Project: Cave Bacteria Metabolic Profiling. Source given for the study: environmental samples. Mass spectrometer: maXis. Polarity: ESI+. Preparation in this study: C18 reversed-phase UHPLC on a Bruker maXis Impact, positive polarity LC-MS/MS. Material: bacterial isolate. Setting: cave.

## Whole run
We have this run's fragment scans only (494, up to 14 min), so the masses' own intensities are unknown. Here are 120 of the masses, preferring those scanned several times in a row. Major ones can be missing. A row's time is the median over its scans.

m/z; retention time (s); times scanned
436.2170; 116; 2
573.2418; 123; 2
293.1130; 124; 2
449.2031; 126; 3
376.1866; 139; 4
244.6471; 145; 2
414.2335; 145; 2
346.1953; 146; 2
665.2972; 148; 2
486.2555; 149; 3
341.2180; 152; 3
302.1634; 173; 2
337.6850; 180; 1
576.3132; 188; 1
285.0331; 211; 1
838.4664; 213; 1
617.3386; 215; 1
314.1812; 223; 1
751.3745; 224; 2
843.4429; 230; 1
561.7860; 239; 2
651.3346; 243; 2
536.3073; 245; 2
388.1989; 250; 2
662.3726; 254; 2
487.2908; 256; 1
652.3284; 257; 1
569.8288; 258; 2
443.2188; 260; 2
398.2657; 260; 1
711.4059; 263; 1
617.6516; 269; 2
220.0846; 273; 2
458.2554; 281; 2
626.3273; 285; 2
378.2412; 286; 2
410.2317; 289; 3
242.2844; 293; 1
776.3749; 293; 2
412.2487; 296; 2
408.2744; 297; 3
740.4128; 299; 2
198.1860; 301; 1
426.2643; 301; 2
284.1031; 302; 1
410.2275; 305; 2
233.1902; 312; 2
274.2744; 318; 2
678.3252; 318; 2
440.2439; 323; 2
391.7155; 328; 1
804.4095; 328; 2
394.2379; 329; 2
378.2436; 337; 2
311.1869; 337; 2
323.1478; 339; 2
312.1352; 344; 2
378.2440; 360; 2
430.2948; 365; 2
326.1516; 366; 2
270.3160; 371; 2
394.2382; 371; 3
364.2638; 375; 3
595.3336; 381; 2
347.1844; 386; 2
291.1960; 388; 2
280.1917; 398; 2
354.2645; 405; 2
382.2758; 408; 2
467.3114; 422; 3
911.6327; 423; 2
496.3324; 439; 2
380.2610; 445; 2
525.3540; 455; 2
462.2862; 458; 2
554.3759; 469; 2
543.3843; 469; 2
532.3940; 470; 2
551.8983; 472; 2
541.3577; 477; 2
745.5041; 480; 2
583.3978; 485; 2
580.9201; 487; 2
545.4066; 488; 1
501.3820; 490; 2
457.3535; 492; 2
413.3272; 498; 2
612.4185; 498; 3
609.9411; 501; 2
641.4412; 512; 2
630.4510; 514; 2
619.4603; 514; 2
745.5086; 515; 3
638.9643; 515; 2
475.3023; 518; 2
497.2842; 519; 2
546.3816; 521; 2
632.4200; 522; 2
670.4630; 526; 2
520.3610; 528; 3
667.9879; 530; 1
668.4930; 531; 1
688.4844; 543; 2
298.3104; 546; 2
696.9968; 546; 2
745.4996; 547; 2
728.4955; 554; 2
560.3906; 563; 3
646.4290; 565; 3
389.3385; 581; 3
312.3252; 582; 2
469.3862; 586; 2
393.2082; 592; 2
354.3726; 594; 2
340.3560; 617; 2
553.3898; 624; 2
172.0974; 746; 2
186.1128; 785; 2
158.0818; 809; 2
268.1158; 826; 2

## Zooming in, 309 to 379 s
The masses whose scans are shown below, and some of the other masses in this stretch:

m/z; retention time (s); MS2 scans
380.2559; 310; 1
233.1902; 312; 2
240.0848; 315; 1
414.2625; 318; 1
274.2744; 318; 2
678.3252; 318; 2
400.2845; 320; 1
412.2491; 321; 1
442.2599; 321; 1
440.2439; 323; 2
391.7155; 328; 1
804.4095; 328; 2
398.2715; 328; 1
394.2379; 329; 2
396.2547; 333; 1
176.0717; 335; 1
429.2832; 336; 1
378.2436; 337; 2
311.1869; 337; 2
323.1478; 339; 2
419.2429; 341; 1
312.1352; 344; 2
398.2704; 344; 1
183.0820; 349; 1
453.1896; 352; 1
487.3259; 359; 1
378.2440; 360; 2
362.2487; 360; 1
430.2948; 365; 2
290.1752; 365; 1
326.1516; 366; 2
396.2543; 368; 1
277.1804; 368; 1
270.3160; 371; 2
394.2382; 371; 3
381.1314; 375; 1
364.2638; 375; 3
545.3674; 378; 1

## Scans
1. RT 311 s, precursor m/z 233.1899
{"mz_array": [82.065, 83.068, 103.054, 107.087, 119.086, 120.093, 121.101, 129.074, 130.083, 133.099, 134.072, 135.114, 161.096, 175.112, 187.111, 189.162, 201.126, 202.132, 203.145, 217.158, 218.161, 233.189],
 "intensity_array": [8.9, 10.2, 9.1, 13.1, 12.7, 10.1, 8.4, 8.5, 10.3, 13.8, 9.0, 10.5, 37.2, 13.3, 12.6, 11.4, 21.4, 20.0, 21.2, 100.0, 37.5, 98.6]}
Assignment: Best ion formula, uncertain: C16H25O+. (p = 0.87).
Peak assignments: m/z 103.054 C8H7+ | m/z 107.087 C8H11+ | m/z 119.086 C9H11+ | m/z 121.101 C9H13+ | m/z 133.099 C10H13+ | m/z 161.096 C11H13O+ | m/z 175.112 C12H15O+ | m/z 189.162 C14H21+ | m/z 203.145 C14H19O+ | m/z 217.158 C15H21O+ | m/z 233.189 C16H25O+ precursor
Structure candidates for C16H24O [M+H]+, most likely first: 1-(2,6,6-Trimethyl-2-cyclohexen-1-yl)-1,6-heptadien-3-one, C=CCCC(=O)C=CC1C(C)=CCCC1(C)C (0.24) | other (0.76)

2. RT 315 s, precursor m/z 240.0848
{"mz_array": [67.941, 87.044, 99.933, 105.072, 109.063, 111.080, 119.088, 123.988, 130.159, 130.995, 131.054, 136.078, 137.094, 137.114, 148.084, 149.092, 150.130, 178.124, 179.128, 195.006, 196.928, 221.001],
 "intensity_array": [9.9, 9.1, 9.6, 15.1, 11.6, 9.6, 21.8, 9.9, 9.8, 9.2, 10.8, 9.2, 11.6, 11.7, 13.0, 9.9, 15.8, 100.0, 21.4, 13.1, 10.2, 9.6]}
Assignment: Low-mass fragments fit 87.044 C4H7O2+. Formula: undetermined. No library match.

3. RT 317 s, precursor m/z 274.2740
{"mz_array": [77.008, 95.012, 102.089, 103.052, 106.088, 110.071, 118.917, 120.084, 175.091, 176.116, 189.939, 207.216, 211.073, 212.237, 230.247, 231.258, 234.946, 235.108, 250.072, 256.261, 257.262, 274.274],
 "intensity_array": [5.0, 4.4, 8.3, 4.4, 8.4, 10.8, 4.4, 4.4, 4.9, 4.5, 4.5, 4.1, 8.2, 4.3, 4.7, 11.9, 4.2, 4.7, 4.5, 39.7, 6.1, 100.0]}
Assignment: Best ion formula, uncertain: C16H36NO2+.

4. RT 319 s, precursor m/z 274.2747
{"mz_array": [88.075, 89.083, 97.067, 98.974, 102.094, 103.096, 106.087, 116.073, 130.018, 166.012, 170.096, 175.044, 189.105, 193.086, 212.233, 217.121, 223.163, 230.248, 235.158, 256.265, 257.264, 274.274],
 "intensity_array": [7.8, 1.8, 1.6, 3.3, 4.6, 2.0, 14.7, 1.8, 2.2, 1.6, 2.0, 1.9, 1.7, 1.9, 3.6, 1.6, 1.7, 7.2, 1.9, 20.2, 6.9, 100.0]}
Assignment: Composition C16H36NO2+; not identified further. (p = 0.95).
Peak assignments: m/z 88.075 C4H10NO+ | m/z 97.067 C6H9O+ | m/z 106.087 C4H12NO2+ | m/z 230.248 C14H32NO+ | m/z 256.265 C16H34NO+ | m/z 274.274 C16H36NO2+ precursor

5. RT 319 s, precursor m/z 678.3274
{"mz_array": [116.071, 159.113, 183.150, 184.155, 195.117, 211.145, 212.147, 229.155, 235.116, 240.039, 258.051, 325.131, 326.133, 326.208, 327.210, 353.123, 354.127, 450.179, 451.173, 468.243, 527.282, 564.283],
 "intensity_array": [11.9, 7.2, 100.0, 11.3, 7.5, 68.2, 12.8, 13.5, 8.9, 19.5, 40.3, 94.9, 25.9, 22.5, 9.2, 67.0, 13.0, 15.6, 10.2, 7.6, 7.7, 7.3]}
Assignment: Low-mass fragments fit 116.071 C5H10NO2+. Formula: undetermined. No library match.

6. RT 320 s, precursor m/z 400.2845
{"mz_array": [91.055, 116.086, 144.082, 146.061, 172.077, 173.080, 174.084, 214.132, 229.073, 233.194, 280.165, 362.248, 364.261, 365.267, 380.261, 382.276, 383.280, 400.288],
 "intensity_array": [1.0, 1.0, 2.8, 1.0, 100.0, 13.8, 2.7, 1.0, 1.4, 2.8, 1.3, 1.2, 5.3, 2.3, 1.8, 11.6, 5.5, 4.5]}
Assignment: Ion C25H38NO3+, likely [M+H]+ of C25H37NO3; structure open. (p = 0.79).
Peak assignments: m/z 172.077 C11H10NO+ | m/z 364.261 C25H34NO+ | m/z 382.276 C25H36NO2+ | m/z 400.288 C25H38NO3+ precursor

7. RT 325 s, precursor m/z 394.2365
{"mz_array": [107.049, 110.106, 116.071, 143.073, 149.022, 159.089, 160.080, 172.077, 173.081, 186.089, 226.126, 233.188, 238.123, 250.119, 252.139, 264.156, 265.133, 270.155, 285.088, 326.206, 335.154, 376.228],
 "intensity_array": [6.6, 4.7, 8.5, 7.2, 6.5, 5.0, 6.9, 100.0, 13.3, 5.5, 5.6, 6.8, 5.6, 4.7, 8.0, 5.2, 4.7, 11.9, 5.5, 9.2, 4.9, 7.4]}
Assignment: Low-mass fragments fit 116.071 C5H10NO2+. Ranked ion formulas (unconfirmed): C17H36N3O5S+ 0.15. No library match.

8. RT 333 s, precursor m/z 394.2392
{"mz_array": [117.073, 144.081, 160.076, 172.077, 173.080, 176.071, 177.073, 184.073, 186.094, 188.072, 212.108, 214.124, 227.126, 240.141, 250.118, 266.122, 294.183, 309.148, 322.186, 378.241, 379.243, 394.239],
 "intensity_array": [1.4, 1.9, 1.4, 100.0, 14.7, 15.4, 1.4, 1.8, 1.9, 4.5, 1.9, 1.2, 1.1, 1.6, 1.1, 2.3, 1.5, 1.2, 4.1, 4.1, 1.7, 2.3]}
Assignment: Best ion formula, uncertain: C25H32NO3+. (p = 0.60).
Peak assignments: m/z 172.077 C11H10NO+ | m/z 176.071 C10H10NO2+ | m/z 188.072 C11H10NO2+ | m/z 394.239 C25H32NO3+ precursor

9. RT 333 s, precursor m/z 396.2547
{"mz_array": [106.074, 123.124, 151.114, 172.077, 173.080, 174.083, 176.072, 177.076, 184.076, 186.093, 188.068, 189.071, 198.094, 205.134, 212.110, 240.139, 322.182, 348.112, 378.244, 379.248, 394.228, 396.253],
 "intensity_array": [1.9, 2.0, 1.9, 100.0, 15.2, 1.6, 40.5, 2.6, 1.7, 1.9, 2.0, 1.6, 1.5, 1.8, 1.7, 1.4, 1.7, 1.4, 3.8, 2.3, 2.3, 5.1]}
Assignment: Ion C25H34NO3+, likely [M+H]+ of C25H33NO3; structure open. (p = 0.84).
Peak assignments: m/z 172.077 C11H10NO+ | m/z 176.072 C10H10NO2+ | m/z 396.253 C25H34NO3+ precursor

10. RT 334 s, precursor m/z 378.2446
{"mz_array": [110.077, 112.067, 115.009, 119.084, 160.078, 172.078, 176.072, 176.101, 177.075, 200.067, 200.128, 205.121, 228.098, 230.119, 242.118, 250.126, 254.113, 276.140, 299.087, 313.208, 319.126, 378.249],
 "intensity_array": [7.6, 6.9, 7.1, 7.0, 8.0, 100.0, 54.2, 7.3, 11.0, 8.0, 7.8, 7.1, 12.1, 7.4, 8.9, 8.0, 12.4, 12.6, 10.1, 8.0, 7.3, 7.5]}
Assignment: Appears at about the same time as scan 9, and the two masses fit one molecule, C25H33NO3, as [M+H]+ there and [M+H-H2O]+ here. The ion is then C25H32NO2+.

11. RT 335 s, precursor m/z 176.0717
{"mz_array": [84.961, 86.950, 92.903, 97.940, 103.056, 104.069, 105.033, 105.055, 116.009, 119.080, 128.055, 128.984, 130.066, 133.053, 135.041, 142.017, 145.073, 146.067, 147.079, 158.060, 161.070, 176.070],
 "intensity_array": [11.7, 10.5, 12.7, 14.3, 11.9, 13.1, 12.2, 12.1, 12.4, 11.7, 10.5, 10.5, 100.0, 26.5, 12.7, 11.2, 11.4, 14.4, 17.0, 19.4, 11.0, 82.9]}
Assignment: Ion C10H10NO2+, likely [M+H]+ of C10H9NO2; structure open.

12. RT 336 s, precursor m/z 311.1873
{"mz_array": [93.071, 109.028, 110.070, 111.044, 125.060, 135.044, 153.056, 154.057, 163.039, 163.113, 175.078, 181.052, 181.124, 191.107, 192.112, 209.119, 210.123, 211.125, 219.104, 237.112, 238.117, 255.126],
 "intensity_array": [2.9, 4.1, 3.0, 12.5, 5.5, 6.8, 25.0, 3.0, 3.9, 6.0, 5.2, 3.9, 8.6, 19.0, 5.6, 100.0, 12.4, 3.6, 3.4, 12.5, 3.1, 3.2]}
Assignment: Ion C17H27O5+, likely [M+H]+ of C17H26O5; structure open. (p = 0.87).
Peak assignments: m/z 109.028 C6H5O2+ | m/z 111.044 C6H7O2+ | m/z 125.060 C7H9O2+ | m/z 135.044 C8H7O2+ | m/z 153.056 C8H9O3+ | m/z 163.113 C11H15O+ | m/z 181.124 C11H17O2+ | m/z 191.107 C12H15O2+ | m/z 209.119 C12H17O3+ | m/z 237.112 C13H17O4+

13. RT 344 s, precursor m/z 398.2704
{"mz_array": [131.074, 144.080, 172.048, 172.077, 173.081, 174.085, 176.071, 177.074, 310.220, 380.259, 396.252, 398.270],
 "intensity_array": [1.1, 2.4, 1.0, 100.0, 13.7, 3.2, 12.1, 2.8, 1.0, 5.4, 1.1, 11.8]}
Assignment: Ion C25H36NO3+, likely [M+H]+ of C25H35NO3; structure open. (p = 0.89). Likely class: Prenol lipids.
Peak assignments: m/z 172.077 C11H10NO+ | m/z 176.071 C10H10NO2+ | m/z 380.259 C25H34NO2+ | m/z 398.270 C25H36NO3+ precursor
Structure candidates for C25H35NO3 [M+H]+, most likely first: CC(C)=CCCC(C)=CCCC(C)(O)C1CC2=C3C=CC=CC3N(O)C(C)=C2O1 (0.14) | CC(C)=CCCC(C)=CCCC(C)(O)C1CC2=C(O1)c1ccccc1N(O)C2C (0.04) | other (0.82)

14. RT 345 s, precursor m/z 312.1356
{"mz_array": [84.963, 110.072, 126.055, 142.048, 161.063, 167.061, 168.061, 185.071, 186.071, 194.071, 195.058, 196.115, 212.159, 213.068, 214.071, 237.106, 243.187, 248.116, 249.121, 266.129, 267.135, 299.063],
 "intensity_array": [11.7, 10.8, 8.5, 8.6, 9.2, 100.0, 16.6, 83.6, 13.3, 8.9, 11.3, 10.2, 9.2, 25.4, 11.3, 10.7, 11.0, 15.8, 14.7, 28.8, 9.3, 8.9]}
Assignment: Best ion formula, uncertain: C17H18N3O3+. (p = 0.56).
Peak assignments: m/z 110.072 C5H8N3+ | m/z 126.055 C6H8NO2+ | m/z 142.048 C6H8NO3+ | m/z 167.061 C11H7N2+ | m/z 185.071 C11H9N2O+ | m/z 194.071 C12H8N3+ | m/z 213.068 C12H9N2O2+ | m/z 248.116 C16H14N3+ | m/z 266.129 C16H16N3O+
Structure candidates for C17H17N3O3 [M+H]+, most likely first: CC(C)C(NC(=O)c1cc2c(cn1)[nH]c1ccccc12)C(=O)O (0.20) | other (0.80)

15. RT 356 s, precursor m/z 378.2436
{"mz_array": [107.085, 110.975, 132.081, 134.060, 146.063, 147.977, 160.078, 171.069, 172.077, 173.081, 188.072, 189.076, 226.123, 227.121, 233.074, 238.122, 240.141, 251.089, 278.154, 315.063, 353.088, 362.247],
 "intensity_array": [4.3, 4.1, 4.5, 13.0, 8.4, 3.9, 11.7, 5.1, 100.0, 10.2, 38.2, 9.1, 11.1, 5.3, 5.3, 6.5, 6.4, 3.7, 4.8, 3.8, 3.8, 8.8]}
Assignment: Best ion formula, uncertain: C25H32NO2+. (p = 0.60).
Peak assignments: m/z 107.085 C8H11+ | m/z 132.081 C9H10N+ | m/z 134.060 C8H8NO+ | m/z 172.077 C11H10NO+ | m/z 188.072 C11H10NO2+ | m/z 226.123 C15H16NO+ | m/z 238.122 C16H16NO+ | m/z 240.141 C16H18NO+ | m/z 278.154 C19H20NO+
Structure candidates, most likely first: Auracin R, CC(C)=CCCC(C)=CC=CC(C)=CCc1c(C)n(O)c2ccccc2c1=O as [M+H]+ (0.14) | Aurachin RE, CC(C)=CC(O)CC(C)=CCCC(C)=CCc1c(C)n(O)c2ccccc2c1=O as [M+H-H2O]+ (0.05) | other (0.81)

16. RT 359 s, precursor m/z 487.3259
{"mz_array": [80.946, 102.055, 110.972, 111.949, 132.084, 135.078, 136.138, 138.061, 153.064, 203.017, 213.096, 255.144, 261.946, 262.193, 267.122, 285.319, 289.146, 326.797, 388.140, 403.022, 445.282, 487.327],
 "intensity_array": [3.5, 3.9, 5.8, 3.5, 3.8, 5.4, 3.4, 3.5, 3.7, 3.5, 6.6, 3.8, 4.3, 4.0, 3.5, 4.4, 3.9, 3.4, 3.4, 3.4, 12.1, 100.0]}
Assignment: Losses from the precursor: C3H6 to 445.282. Low-mass fragments fit 102.055 C4H8NO2+. Formula: undetermined. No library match.

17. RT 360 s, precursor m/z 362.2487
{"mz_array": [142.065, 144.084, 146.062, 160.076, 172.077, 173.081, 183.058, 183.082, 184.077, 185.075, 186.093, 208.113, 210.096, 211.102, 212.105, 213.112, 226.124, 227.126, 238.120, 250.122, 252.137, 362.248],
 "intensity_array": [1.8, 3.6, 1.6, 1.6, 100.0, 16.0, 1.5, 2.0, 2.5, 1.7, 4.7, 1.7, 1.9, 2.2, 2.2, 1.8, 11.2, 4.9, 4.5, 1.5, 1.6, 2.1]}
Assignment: Ion C25H32NO+, likely [M+H]+ of C25H31NO; structure open. (p = 0.79). Likely class: Prenol lipids.
Peak assignments: m/z 172.077 C11H10NO+ | m/z 186.093 C12H12NO+ | m/z 226.124 C15H16NO+ | m/z 238.120 C16H16NO+ | m/z 362.248 C25H32NO+ precursor
Structure candidates for C25H31NO [M+H]+, most likely first: CC(C)=CCCC(C)=CC=CC(C)=CCc1c(C)[nH]c2ccccc2c1=O (0.38) | other (0.62)

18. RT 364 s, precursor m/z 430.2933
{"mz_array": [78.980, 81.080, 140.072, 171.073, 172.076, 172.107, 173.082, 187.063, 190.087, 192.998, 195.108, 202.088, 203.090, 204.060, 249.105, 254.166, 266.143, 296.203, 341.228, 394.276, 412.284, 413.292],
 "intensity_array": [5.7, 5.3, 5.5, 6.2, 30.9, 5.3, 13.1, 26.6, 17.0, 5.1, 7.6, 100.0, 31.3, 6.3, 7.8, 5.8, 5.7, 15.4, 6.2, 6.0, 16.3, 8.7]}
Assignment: Best ion formula, uncertain: C26H40NO4+. (p = 0.58).
Peak assignments: m/z 140.072 C7H10NO2+ | m/z 172.076 C11H10NO+ | m/z 190.087 C11H12NO2+ | m/z 202.088 C12H12NO2+ | m/z 296.203 C20H26NO+ | m/z 341.228 C26H29+ | m/z 394.276 C26H36NO2+ | m/z 412.284 C26H38NO3+

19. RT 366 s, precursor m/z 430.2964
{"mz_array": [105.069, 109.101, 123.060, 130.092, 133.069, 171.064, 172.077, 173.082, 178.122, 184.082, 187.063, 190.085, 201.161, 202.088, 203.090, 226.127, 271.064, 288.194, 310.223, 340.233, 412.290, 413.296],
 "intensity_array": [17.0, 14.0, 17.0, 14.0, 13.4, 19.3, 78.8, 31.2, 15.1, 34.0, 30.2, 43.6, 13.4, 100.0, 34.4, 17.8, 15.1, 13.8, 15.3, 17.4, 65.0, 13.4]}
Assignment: Losses from the precursor: H2O to 412.290. Formula: undetermined. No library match.

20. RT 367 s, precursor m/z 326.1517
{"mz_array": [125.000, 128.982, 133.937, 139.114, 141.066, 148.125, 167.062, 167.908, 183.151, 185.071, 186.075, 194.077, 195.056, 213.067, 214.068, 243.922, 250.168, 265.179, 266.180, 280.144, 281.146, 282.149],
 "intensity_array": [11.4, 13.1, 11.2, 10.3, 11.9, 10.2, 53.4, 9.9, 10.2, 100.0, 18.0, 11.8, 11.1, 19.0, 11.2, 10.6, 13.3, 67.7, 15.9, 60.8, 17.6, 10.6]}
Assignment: Ion C18H20N3O3+, likely [M+H]+ of C18H19N3O3; structure open. A better scan would help confirm this. (p = 0.86).
Peak assignments: m/z 125.000 C4HN2O3+ | m/z 141.066 C6H9N2O2+ | m/z 167.062 C11H7N2+ | m/z 185.071 C11H9N2O+ | m/z 195.056 C12H7N2O+ | m/z 213.067 C12H9N2O2+ | m/z 280.144 C17H18N3O+
Structure candidates for C18H19N3O3 [M+H]+, most likely first: CC(C)CC(NC(=O)c1cc2c(cn1)[nH]c1ccccc12)C(=O)O (0.41) | CCC(C)C(NC(=O)c1cc2c(cn1)[nH]c1ccccc12)C(=O)O (0.06) | other (0.53)

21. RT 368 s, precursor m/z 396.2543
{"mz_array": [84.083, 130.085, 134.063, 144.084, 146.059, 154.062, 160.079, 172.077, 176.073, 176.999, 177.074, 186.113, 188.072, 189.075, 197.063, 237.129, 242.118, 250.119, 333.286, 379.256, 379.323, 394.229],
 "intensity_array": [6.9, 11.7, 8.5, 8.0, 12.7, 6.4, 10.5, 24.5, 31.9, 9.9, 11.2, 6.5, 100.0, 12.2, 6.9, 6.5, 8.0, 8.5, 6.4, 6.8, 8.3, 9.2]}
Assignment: Best ion formula, uncertain: C25H34NO3+. (p = 0.63).
Peak assignments: m/z 130.085 C6H12NO2+ | m/z 146.059 C9H8NO+ | m/z 172.077 C11H10NO+ | m/z 186.113 C9H16NO3+ | m/z 188.072 C11H10NO2+ | m/z 237.129 C17H17O+ | m/z 242.118 C15H16NO2+
Structure candidates for C25H33NO3 [M+H]+, most likely first: Aurachin RE, CC(C)=CC(O)CC(C)=CCCC(C)=CCc1c(C)n(O)c2ccccc2c1=O (0.15) | CC(C)=CCCC(C)=CCCC(C)=CCC1(O)C(=O)C(C)=[N+]([O-])c2ccccc21 (0.05) | other (0.80)

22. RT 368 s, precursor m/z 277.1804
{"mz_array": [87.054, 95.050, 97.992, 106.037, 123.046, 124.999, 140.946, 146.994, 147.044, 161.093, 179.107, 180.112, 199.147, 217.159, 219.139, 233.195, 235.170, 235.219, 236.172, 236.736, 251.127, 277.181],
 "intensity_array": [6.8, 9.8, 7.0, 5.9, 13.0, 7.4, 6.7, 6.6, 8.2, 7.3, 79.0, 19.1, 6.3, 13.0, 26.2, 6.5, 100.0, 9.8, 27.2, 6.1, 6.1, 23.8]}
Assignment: Composition C17H25O3+; not identified further. (p = 0.93).
Peak assignments: m/z 95.050 C6H7O+ | m/z 123.046 C7H7O2+ | m/z 147.044 C9H7O2+ | m/z 179.107 C11H15O2+ | m/z 199.147 C15H19+ | m/z 217.159 C15H21O+ | m/z 219.139 C14H19O2+ | m/z 235.170 C15H23O2+ | m/z 277.181 C17H25O3+ precursor

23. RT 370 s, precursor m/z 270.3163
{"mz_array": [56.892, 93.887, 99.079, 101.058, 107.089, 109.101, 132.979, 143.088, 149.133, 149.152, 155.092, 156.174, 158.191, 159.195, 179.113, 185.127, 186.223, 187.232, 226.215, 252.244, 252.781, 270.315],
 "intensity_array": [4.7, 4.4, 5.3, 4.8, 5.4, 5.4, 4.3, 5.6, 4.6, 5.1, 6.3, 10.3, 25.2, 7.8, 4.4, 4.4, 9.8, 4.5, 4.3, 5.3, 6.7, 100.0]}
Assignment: Best ion formula, uncertain: C18H40N+.

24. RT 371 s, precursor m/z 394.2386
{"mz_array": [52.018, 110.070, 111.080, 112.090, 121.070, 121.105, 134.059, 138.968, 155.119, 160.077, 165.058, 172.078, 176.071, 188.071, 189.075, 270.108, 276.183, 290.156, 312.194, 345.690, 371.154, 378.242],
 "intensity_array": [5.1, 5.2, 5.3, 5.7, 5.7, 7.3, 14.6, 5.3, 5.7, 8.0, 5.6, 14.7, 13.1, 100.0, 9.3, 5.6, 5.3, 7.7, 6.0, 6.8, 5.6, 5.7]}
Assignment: Best ion formula, uncertain: C25H32NO3+. (p = 0.60).
Peak assignments: m/z 52.018 C3H2N+ | m/z 111.080 C7H11O+ | m/z 134.059 C8H8NO+ | m/z 160.077 C10H10NO+ | m/z 172.078 C11H10NO+ | m/z 176.071 C10H10NO2+ | m/z 188.071 C11H10NO2+ | m/z 290.156 C20H20NO+ | m/z 312.194 C20H26NO2+

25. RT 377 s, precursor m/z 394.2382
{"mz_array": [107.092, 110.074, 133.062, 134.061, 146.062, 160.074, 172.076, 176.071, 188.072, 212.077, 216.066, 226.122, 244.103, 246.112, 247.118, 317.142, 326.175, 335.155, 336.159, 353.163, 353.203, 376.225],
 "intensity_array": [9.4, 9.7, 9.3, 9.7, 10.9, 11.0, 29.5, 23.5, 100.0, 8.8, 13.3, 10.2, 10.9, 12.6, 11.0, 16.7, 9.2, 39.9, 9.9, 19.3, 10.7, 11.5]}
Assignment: Best ion formula, uncertain: C25H32NO3+. (p = 0.58).
Peak assignments: m/z 134.061 C8H8NO+ | m/z 160.074 C10H10NO+ | m/z 172.076 C11H10NO+ | m/z 176.071 C10H10NO2+ | m/z 188.072 C11H10NO2+ | m/z 216.066 C12H10NO3+ | m/z 226.122 C15H16NO+ | m/z 246.112 C14H16NO3+ | m/z 326.175 C20H24NO3+ | m/z 376.225 C25H30NO2+

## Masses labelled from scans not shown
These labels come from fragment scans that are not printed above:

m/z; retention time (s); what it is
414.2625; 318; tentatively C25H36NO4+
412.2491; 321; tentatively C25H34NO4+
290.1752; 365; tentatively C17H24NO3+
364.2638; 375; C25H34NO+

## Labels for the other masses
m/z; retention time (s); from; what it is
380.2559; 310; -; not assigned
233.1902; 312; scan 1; tentatively C16H25O+
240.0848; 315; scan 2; not assigned
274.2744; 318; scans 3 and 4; tentatively C16H36NO2+
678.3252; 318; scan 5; not assigned
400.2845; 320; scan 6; probably C25H37NO3 [M+H]+
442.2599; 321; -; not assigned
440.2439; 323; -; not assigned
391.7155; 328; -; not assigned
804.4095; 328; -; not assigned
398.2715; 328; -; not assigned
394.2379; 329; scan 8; tentatively C25H32NO3+
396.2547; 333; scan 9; probably C25H33NO3 [M+H]+
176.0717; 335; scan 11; probably C10H9NO2 [M+H]+
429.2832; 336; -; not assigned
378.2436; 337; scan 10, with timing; probably [M+H-H2O]+ of the molecule that gives 396.2547 (C25H33NO3)
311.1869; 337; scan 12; probably C17H26O5 [M+H]+
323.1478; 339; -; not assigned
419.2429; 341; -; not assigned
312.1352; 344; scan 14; tentatively C17H18N3O3+
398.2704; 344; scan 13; probably C25H35NO3 [M+H]+
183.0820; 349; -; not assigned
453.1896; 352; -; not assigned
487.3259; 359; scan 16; not assigned
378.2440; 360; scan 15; tentatively C25H32NO2+
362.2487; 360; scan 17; probably C25H31NO [M+H]+
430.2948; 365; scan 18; tentatively C26H40NO4+
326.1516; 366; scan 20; probably C18H19N3O3 [M+H]+
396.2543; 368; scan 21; tentatively C25H34NO3+
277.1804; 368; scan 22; C17H25O3+
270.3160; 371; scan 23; tentatively C18H40N+
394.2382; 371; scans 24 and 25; tentatively C25H32NO3+
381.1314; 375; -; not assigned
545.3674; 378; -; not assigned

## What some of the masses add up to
- At 333 s, 2 masses probably come from one molecule, C25H33NO3: 396.2547 [M+H]+ and 378.2436 [M+H-H2O]+.